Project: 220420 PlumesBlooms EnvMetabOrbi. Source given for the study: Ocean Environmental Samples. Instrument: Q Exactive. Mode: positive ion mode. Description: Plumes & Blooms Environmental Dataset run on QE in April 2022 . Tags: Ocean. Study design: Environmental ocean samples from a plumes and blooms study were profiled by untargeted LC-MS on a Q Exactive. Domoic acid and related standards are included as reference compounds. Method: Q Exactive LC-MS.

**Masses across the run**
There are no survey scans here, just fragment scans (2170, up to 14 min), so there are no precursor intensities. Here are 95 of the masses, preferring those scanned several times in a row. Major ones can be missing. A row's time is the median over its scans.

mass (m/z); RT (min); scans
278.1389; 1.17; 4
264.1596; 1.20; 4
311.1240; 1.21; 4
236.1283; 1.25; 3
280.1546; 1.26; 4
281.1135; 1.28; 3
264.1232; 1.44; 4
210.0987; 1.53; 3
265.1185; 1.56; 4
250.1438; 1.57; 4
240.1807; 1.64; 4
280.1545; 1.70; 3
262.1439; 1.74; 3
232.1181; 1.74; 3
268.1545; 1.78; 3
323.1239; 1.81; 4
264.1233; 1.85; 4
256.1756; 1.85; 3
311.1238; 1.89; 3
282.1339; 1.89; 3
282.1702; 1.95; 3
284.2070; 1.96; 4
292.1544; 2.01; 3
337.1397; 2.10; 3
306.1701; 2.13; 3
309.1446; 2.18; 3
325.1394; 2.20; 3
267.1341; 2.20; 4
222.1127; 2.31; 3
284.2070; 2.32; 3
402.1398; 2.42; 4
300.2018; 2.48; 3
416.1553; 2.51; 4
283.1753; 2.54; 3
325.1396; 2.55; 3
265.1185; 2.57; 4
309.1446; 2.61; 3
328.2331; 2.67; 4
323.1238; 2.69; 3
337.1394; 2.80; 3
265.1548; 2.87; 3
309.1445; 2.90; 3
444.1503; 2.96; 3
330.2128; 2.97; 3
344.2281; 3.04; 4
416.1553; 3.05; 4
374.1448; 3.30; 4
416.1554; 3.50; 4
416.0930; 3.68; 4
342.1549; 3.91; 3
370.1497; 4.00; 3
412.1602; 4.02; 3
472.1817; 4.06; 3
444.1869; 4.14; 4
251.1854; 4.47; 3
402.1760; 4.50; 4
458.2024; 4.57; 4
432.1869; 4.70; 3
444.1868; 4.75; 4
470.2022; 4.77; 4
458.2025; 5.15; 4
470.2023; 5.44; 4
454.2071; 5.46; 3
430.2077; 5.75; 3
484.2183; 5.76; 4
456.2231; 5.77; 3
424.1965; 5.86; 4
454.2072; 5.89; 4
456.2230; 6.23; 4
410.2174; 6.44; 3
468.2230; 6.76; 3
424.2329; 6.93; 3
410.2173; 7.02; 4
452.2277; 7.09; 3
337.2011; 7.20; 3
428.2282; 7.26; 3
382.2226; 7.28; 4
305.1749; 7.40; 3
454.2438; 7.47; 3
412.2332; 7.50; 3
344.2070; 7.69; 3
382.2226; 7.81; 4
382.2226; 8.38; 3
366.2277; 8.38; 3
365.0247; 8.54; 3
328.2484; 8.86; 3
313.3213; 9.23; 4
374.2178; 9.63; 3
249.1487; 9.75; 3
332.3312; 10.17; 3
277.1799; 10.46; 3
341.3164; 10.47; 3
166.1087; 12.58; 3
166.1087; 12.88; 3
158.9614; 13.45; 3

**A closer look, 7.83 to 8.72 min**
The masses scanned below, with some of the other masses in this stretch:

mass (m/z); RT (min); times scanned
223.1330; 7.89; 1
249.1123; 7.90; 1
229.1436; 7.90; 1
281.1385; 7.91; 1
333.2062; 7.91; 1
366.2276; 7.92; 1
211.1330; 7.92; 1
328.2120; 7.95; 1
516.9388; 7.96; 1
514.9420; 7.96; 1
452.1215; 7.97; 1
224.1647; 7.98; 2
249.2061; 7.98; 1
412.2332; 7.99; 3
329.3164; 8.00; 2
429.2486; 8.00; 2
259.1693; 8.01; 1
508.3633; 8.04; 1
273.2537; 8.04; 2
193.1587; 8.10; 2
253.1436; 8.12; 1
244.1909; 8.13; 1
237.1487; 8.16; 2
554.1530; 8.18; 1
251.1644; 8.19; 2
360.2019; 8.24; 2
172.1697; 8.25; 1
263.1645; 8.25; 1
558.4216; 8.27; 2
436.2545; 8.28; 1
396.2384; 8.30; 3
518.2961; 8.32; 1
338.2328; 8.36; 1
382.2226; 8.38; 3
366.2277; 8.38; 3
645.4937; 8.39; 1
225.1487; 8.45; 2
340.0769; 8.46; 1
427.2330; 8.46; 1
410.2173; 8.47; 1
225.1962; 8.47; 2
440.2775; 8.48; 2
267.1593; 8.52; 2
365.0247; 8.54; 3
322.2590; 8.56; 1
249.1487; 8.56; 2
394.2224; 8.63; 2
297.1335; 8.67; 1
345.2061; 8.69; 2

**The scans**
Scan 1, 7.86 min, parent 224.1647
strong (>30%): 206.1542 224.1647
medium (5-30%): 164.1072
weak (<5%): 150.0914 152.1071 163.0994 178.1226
C13H22NO2+; most likely C13H21NO2 as [M+H]+. No structure assigned.
Peak formulas, by exact mass: 224.1647 C13H22NO2+ (precursor) | 206.1542 C13H20NO+ loss of H2O | 178.1226 C11H16NO+ loss of C2H6O | 164.1072 C10H14NO+ loss of C3H8O | 152.1071 C9H14NO+ loss of C4H8O | 150.0914 C9H12NO+ loss of C4H10O

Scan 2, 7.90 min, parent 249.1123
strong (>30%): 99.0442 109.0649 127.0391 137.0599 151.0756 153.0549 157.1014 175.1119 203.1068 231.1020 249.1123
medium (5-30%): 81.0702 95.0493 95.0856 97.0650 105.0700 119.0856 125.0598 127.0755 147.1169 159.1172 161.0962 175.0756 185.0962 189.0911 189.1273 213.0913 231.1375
Composition C14H17O4+; not identified further.
Peak formulas, by exact mass: 249.1123 C14H17O4+ (precursor) | 231.1020 C14H15O3+ loss of H2O | 213.0913 C14H13O2+ loss of 2 H2O | 203.1068 C13H15O2+ loss of CH2O2 | 189.0911 C12H13O2+ loss of C2H4O2 | 185.0962 C13H13O+ loss of CH2O2 + H2O | 175.1119 C12H15O+ loss of C2H2O3 | 175.0756 C11H11O2+ loss of C3H6O2 | 161.0962 C11H13O+ loss of C3H4O3 | 159.1172 C12H15+ loss of C2H2O4 | 157.1014 C12H13+ loss of C2H4O4 | 153.0549 C8H9O3+ loss of C6H8O | 151.0756 C9H11O2+ loss of C5H6O2 | 147.1169 C11H15+ loss of C3H2O4 | 137.0599 C8H9O2+ loss of C6H8O2 | 127.0755 C7H11O2+ loss of C7H6O2 | 127.0391 C6H7O3+ loss of C8H10O | 125.0598 C7H9O2+ loss of C7H8O2 | 119.0856 C9H11+ loss of C5H6O4 | 109.0649 C7H9O+ loss of C7H8O3 | 105.0700 C8H9+ loss of C6H8O4 | 99.0442 C5H7O2+ loss of C9H10O2 | 97.0650 C6H9O+ loss of C8H8O3 | 95.0856 C7H11+ loss of C7H6O4 | 95.0493 C6H7O+ loss of C8H10O3 | 81.0702 C6H9+ loss of C8H8O4

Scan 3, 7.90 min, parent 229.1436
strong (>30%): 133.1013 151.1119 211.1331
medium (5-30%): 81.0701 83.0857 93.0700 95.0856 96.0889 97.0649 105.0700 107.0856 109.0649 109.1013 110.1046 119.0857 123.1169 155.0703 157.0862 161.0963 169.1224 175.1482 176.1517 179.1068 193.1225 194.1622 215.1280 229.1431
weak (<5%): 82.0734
C12H21O4+; most likely C12H20O4 as [M+H]+. No structure assigned.
Peak formulas, by exact mass: 229.1431 C12H21O4+ (precursor) | 215.1280 C11H19O4+ loss of CH2 | 211.1331 C12H19O3+ loss of H2O | 193.1225 C12H17O2+ loss of 2 H2O | 179.1068 C11H15O2+ | 169.1224 C10H17O2+ loss of C2H4O2 | 161.0963 C11H13O+ | 157.0862 C8H13O3+ loss of C4H8O | 155.0703 C8H11O3+ loss of C4H10O | 151.1119 C10H15O+ loss of C2H6O3 | 133.1013 C10H13+ | 123.1169 C9H15+ loss of C3H6O4 | 119.0857 C9H11+ | 109.1013 C8H13+ loss of C4H8O4 | 109.0649 C7H9O+ loss of C5H12O3 | 107.0856 C8H11+ loss of C4H10O4 | 105.0700 C8H9+ | 97.0649 C6H9O+ loss of C6H12O3 | 95.0856 C7H11+ loss of C5H10O4 | 93.0700 C7H9+ loss of C5H12O4 | 83.0857 C6H11+ loss of C6H10O4 | 81.0701 C6H9+ loss of C6H12O4

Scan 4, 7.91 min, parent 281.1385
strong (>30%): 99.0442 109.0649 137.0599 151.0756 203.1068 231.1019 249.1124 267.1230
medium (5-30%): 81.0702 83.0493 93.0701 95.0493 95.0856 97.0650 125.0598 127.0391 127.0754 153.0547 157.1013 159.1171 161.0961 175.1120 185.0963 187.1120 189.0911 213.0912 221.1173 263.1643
C15H21O5+; most likely C15H20O5 as [M+H]+. No structure assigned.
Peak formulas, by exact mass: 267.1230 C14H19O5+ loss of CH2 | 249.1124 C14H17O4+ loss of CH4O | 231.1019 C14H15O3+ | 221.1173 C13H17O3+ loss of C2H4O2 | 213.0912 C14H13O2+ | 203.1068 C13H15O2+ loss of C2H6O3 | 189.0911 C12H13O2+ loss of C3H8O3 | 187.1120 C13H15O+ loss of C2H6O4 | 185.0963 C13H13O+ | 175.1120 C12H15O+ loss of C3H6O4 | 161.0961 C11H13O+ loss of C4H8O4 | 159.1171 C12H15+ loss of C3H6O5 | 157.1013 C12H13+ loss of C3H8O5 | 153.0547 C8H9O3+ loss of C7H12O2 | 151.0756 C9H11O2+ loss of C6H10O3 | 137.0599 C8H9O2+ loss of C7H12O3 | 127.0754 C7H11O2+ loss of C8H10O3 | 127.0391 C6H7O3+ loss of C9H14O2 | 125.0598 C7H9O2+ loss of C8H12O3 | 109.0649 C7H9O+ loss of C8H12O4 | 99.0442 C5H7O2+ loss of C10H14O3 | 97.0650 C6H9O+ loss of C9H12O4 | 95.0856 C7H11+ loss of C8H10O5 | 95.0493 C6H7O+ loss of C9H14O4 | 93.0701 C7H9+ loss of C8H12O5 | 83.0493 C5H7O+ loss of C10H14O4 | 81.0702 C6H9+

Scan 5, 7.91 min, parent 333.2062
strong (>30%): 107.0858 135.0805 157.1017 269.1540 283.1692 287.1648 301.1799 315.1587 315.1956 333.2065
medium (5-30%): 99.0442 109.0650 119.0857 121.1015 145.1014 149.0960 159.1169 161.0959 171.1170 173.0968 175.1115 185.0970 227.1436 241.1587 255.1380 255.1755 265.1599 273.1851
Composition C20H29O4+; not identified further.
Peak formulas, by exact mass: 333.2065 C20H29O4+ (precursor) | 315.1956 C20H27O3+ loss of H2O | 301.1799 C19H25O3+ loss of CH4O | 287.1648 C18H23O3+ loss of C2H6O | 283.1692 C19H23O2+ | 273.1851 C18H25O2+ loss of C2H4O2 | 269.1540 C18H21O2+ | 265.1599 C19H21O+ | 255.1755 C18H23O+ loss of C2H6O3 | 255.1380 C17H19O2+ | 241.1587 C17H21O+ loss of C3H8O3 | 227.1436 C16H19O+ loss of C4H10O3 | 185.0970 C13H13O+ loss of C7H16O3 | 175.1115 C12H15O+ loss of C8H14O3 | 173.0968 C12H13O+ loss of C8H16O3 | 171.1170 C13H15+ loss of C7H14O4 | 161.0959 C11H13O+ loss of C9H16O3 | 159.1169 C12H15+ loss of C8H14O4 | 157.1017 C12H13+ loss of C8H16O4 | 149.0960 C10H13O+ loss of C10H16O3 | 145.1014 C11H13+ loss of C9H16O4 | 135.0805 C9H11O+ loss of C11H18O3 | 121.1015 C9H13+ | 119.0857 C9H11+ | 109.0650 C7H9O+ | 107.0858 C8H11+ | 99.0442 C5H7O2+

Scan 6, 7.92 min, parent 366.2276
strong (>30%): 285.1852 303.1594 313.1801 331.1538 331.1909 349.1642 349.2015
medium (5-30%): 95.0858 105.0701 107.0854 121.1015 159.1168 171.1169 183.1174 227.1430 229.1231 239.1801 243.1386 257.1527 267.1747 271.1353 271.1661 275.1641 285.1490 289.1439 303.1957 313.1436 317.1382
C20H32NO5+; most likely C20H28O5 as [M+NH4]+. No structure assigned.
Peak formulas, by exact mass: 349.2015 C20H29O5+ loss of NH3 | 331.1909 C20H27O4+ loss of H2O + NH3 | 313.1801 C20H25O3+ loss of 2 H2O + NH3 | 303.1957 C19H27O3+ loss of CH5NO2 | 303.1594 C18H23O4+ | 289.1439 C17H21O4+ | 285.1852 C19H25O2+ | 285.1490 C18H21O3+ | 275.1641 C17H23O3+ loss of C3H9NO2 | 267.1747 C19H23O+ | 239.1801 C18H23+ | 183.1174 C14H15+ | 171.1169 C13H15+ loss of C7H17NO5 | 159.1168 C12H15+ | 121.1015 C9H13+ | 107.0854 C8H11+ | 105.0701 C8H9+ | 95.0858 C7H11+

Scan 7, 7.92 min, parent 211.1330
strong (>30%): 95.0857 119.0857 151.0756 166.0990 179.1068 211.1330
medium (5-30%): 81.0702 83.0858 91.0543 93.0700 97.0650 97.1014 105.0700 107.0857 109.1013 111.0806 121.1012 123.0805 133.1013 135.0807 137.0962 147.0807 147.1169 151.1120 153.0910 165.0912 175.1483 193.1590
Elutes with scan 3, and the two masses fit one molecule, C12H20O4, as [M+H]+ there and [M+H-H2O]+ here. That would make the ion C12H19O3+.
Peak formulas, by exact mass: 211.1330 C12H19O3+ (precursor) | 179.1068 C11H15O2+ loss of CH4O | 166.0990 C10H14O2+• | 165.0912 C10H13O2+ loss of C2H6O | 153.0910 C9H13O2+ loss of C3H6O | 151.1120 C10H15O+ loss of C2H4O2 | 151.0756 C9H11O2+ loss of C3H8O | 147.1169 C11H15+ loss of CH2O2 + H2O | 147.0807 C10H11O+ | 137.0962 C9H13O+ loss of C3H6O2 | 135.0807 C9H11O+ loss of C3H8O2 | 133.1013 C10H13+ loss of C2H6O3 | 123.0805 C8H11O+ loss of C4H8O2 | 121.1012 C9H13+ loss of C3H6O3 | 119.0857 C9H11+ loss of C3H8O3 | 111.0806 C7H11O+ loss of C5H8O2 | 109.1013 C8H13+ loss of C4H6O3 | 107.0857 C8H11+ loss of C4H8O3 | 105.0700 C8H9+ loss of C4H10O3 | 97.1014 C7H13+ loss of C5H6O3 | 97.0650 C6H9O+ loss of C6H10O2 | 95.0857 C7H11+ loss of C5H8O3 | 93.0700 C7H9+ loss of C5H10O3 | 91.0543 C7H7+ loss of C5H12O3 | 83.0858 C6H11+ loss of C6H8O3 | 81.0702 C6H9+ loss of C6H10O3

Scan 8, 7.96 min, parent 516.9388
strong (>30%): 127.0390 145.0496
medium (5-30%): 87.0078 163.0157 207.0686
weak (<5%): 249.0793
By mass alone: 145.0496 C6H9O4+, 127.0390 C6H7O3+, 87.0078 C3H3O3+. Formula: undetermined. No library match.

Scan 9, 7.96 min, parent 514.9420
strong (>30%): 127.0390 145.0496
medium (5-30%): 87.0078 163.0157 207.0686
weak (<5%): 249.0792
By mass alone: 145.0496 C6H9O4+, 127.0390 C6H7O3+, 87.0078 C3H3O3+. Formula: undetermined. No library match.

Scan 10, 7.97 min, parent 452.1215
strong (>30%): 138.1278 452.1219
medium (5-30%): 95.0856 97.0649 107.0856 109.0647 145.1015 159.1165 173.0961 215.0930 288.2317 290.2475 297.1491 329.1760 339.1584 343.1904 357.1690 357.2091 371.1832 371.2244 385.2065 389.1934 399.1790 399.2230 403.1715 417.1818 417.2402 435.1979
By mass alone: 145.1015 C11H13+, 138.1278 C9H16N+, 109.0647 C7H9O+, 107.0856 C8H11+, 97.0649 C6H9O+, 95.0856 C7H11+. Formula: undetermined. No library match.

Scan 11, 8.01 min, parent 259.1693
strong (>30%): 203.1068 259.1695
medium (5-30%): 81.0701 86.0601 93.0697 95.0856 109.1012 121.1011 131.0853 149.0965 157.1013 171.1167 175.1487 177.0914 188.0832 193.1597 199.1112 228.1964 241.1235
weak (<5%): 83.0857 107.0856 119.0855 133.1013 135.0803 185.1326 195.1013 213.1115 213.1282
Composition C17H23O2+; not identified further.
Peak formulas, by exact mass: 259.1695 C17H23O2+ (precursor) | 213.1282 C15H17O+ loss of C2H6O | 203.1068 C13H15O2+ loss of C4H8 | 199.1112 C14H15O+ loss of C3H8O | 193.1597 C13H21O+ loss of C4H2O | 188.0832 C12H12O2+• | 185.1326 C14H17+ loss of C3H6O2 | 177.0914 C11H13O2+ loss of C6H10 | 175.1487 C13H19+ loss of C4H4O2 | 171.1167 C13H15+ loss of C4H8O2 | 157.1013 C12H13+ loss of C5H10O2 | 149.0965 C10H13O+ loss of C7H10O | 135.0803 C9H11O+ loss of C8H12O | 133.1013 C10H13+ loss of C7H10O2 | 131.0853 C10H11+ loss of C7H12O2 | 121.1011 C9H13+ loss of C8H10O2 | 119.0855 C9H11+ loss of C8H12O2 | 109.1012 C8H13+ loss of C9H10O2 | 107.0856 C8H11+ loss of C9H12O2 | 95.0856 C7H11+ loss of C10H12O2 | 93.0697 C7H9+ loss of C10H14O2 | 83.0857 C6H11+ loss of C11H12O2 | 81.0701 C6H9+ loss of C11H14O2

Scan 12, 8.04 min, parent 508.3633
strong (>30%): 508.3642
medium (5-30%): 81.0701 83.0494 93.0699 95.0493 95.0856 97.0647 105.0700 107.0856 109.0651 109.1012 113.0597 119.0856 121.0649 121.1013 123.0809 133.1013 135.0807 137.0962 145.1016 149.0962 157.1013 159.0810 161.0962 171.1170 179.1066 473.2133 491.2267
Composition C29H50NO6+; not identified further.
Peak formulas, by exact mass: 508.3642 C29H50NO6+ (precursor) | 179.1066 C11H15O2+ | 171.1170 C13H15+ | 161.0962 C11H13O+ | 159.0810 C11H11O+ | 157.1013 C12H13+ | 149.0962 C10H13O+ | 145.1016 C11H13+ | 137.0962 C9H13O+ | 135.0807 C9H11O+ | 133.1013 C10H13+ | 123.0809 C8H11O+ | 121.1013 C9H13+ | 121.0649 C8H9O+ | 119.0856 C9H11+ | 113.0597 C6H9O2+ | 109.1012 C8H13+ | 109.0651 C7H9O+ | 107.0856 C8H11+ | 105.0700 C8H9+ | 97.0647 C6H9O+ | 95.0856 C7H11+ | 95.0493 C6H7O+ | 93.0699 C7H9+ | 83.0494 C5H7O+ | 81.0701 C6H9+

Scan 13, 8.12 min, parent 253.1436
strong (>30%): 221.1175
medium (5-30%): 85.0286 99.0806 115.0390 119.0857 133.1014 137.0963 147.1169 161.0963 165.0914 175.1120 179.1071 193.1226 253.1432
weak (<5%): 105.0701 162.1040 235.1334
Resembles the [M+H]+ spectrum of Methyl jasmonate (CCC=CCC1C(=O)CCC1CC(=O)OC, m/z 225.1485); the precursor differs by +CO. That gives C14H20O4 ([M+H]+). Treat the relationship as a lead only.
Peak formulas, by exact mass: 253.1432 C14H21O4+ (precursor) | 235.1334 C14H19O3+ loss of H2O | 221.1175 C13H17O3+ loss of CH4O | 193.1226 C12H17O2+ loss of C2H4O2 | 179.1071 C11H15O2+ loss of C3H6O2 | 175.1120 C12H15O+ loss of C2H6O3 | 165.0914 C10H13O2+ loss of C4H8O2 | 161.0963 C11H13O+ loss of C3H8O3 | 147.1169 C11H15+ loss of C3H6O4 | 137.0963 C9H13O+ loss of C5H8O3 | 133.1014 C10H13+ loss of C4H8O4 | 119.0857 C9H11+ loss of C5H10O4 | 105.0701 C8H9+ loss of C6H12O4 | 85.0286 C4H5O2+ loss of C10H16O2

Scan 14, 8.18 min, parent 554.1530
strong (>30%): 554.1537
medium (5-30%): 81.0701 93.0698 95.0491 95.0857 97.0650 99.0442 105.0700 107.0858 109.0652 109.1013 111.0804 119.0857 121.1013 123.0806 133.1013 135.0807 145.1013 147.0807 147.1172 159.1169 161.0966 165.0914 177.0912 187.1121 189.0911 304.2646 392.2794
By mass alone: 165.0914 C10H13O2+, 159.1169 C12H15+, 147.1172 C11H15+, 145.1013 C11H13+, 135.0807 C9H11O+, 133.1013 C10H13+, 123.0806 C8H11O+, 121.1013 C9H13+, 119.0857 C9H11+, 111.0804 C7H11O+, 109.1013 C8H13+, 109.0652 C7H9O+, 107.0858 C8H11+, 105.0700 C8H9+, 99.0442 C5H7O2+, 97.0650 C6H9O+, 95.0857 C7H11+, 95.0491 C6H7O+, 93.0698 C7H9+, 81.0701 C6H9+. Formula: undetermined. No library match.

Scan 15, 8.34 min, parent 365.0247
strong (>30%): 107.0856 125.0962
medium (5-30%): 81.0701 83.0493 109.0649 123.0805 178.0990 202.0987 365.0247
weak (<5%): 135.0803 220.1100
By mass alone: 125.0962 C8H13O+, 123.0805 C8H11O+, 109.0649 C7H9O+, 107.0856 C8H11+, 83.0493 C5H7O+, 81.0701 C6H9+. Ranked ion formulas (unconfirmed): C17H14ClO5S+, score 0.09. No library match.

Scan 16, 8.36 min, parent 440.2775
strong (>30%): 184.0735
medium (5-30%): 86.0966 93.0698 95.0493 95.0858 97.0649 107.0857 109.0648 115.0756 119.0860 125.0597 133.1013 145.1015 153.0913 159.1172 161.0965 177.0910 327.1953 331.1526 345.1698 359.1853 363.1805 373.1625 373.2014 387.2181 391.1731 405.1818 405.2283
Best ion formula, uncertain: C20H43NO7P+.
Peak formulas, by exact mass: 184.0735 C5H15NO4P+ | 177.0910 C11H13O2+ | 161.0965 C11H13O+ | 159.1172 C12H15+ | 153.0913 C9H13O2+ | 145.1015 C11H13+ | 133.1013 C10H13+ | 125.0597 C7H9O2+ | 119.0860 C9H11+ | 115.0756 C6H11O2+ | 109.0648 C7H9O+ | 107.0857 C8H11+ | 97.0649 C6H9O+ | 95.0858 C7H11+ | 95.0493 C6H7O+ | 93.0698 C7H9+ | 86.0966 C5H12N+

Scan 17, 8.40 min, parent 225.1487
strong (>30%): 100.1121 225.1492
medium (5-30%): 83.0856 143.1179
Composition C13H21O3+; not identified further. This scan alone may not settle the call.

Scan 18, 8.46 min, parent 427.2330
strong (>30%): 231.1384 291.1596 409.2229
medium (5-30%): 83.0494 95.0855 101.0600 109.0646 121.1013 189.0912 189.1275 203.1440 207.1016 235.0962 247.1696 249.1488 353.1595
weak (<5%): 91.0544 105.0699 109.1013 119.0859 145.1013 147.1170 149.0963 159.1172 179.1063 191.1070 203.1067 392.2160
Composition C22H35O8+; not identified further.
Peak formulas, by exact mass: 409.2229 C22H33O7+ loss of H2O | 353.1595 C18H25O7+ loss of C4H10O | 291.1596 C17H23O4+ loss of C5H12O4 | 249.1488 C15H21O3+ loss of C7H14O5 | 247.1696 C16H23O2+ loss of C6H12O6 | 235.0962 C13H15O4+ loss of C9H20O4 | 231.1384 C15H19O2+ loss of C7H16O6 | 207.1016 C12H15O3+ | 203.1440 C14H19O+ | 203.1067 C13H15O2+ | 191.1070 C12H15O2+ | 189.1275 C13H17O+ | 189.0912 C12H13O2+ | 179.1063 C11H15O2+ | 159.1172 C12H15+ | 149.0963 C10H13O+ | 147.1170 C11H15+ | 145.1013 C11H13+ | 121.1013 C9H13+ | 119.0859 C9H11+ | 109.1013 C8H13+ | 109.0646 C7H9O+ | 105.0699 C8H9+ | 101.0600 C5H9O2+ | 95.0855 C7H11+ | 91.0544 C7H7+ | 83.0494 C5H7O+

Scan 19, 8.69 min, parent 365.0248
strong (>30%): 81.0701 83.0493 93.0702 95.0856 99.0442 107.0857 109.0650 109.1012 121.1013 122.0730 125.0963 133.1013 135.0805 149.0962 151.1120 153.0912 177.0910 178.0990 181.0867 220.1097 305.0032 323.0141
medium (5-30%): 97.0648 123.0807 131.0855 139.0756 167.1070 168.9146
Precursor loses C2H2O to 323.0141, C2H4O2 to 305.0032. By mass alone: 153.0912 C9H13O2+, 151.1120 C10H15O+, 149.0962 C10H13O+, 139.0756 C8H11O2+, 135.0805 C9H11O+, 133.1013 C10H13+, 131.0855 C10H11+, 125.0963 C8H13O+, 123.0807 C8H11O+, 121.1013 C9H13+, 109.1012 C8H13+, 109.0650 C7H9O+, 107.0857 C8H11+, 99.0442 C5H7O2+, 97.0648 C6H9O+, 95.0856 C7H11+, 93.0702 C7H9+, 83.0493 C5H7O+, 81.0701 C6H9+. Ranked ion formulas (unconfirmed): C17H14ClO5S+, score 0.08. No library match.

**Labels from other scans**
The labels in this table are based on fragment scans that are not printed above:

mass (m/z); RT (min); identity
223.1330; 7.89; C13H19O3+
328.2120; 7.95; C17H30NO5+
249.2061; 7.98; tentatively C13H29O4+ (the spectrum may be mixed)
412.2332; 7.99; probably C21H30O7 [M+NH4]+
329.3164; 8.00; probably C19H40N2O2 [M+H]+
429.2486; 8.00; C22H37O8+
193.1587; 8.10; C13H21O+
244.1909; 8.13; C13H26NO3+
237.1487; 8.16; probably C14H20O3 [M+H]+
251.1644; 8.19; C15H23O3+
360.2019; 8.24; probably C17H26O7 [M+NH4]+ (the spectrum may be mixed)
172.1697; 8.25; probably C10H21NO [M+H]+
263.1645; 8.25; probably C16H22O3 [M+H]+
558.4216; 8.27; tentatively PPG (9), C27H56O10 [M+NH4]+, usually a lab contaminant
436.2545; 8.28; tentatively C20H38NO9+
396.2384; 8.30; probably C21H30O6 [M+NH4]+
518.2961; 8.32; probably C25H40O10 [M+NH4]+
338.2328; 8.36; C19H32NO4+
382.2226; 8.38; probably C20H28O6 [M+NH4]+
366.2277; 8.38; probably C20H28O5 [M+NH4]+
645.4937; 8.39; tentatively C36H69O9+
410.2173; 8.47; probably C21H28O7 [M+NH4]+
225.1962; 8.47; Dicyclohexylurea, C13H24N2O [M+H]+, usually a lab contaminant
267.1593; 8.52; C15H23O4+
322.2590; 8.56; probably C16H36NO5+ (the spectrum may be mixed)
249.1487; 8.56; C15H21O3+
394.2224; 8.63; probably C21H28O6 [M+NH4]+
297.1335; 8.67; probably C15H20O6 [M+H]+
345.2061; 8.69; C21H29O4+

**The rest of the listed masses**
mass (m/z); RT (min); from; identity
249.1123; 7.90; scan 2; C14H17O4+
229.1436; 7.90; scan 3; probably C12H20O4 [M+H]+
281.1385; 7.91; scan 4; probably C15H20O5 [M+H]+
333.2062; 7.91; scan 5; C20H29O4+
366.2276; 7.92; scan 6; probably C20H28O5 [M+NH4]+
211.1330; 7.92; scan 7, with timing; probably [M+H-H2O]+ of the molecule that gives 229.1436 (C12H20O4)
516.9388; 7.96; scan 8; unlabelled
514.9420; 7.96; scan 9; unlabelled
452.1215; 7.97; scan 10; unlabelled
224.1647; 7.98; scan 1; probably C13H21NO2 [M+H]+
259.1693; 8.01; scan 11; C17H23O2+
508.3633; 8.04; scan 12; C29H50NO6+
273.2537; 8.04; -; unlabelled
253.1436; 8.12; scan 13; probably C14H20O4 [M+H]+
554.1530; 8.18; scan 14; unlabelled
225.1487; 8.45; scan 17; probably C13H21O3+
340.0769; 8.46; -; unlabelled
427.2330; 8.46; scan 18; C22H35O8+
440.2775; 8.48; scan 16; tentatively C20H43NO7P+
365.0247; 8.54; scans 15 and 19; unlabelled

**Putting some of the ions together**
- At 7.90 min, 2 masses probably come from one molecule, C12H20O4: 229.1436 [M+H]+ and 211.1330 [M+H-H2O]+.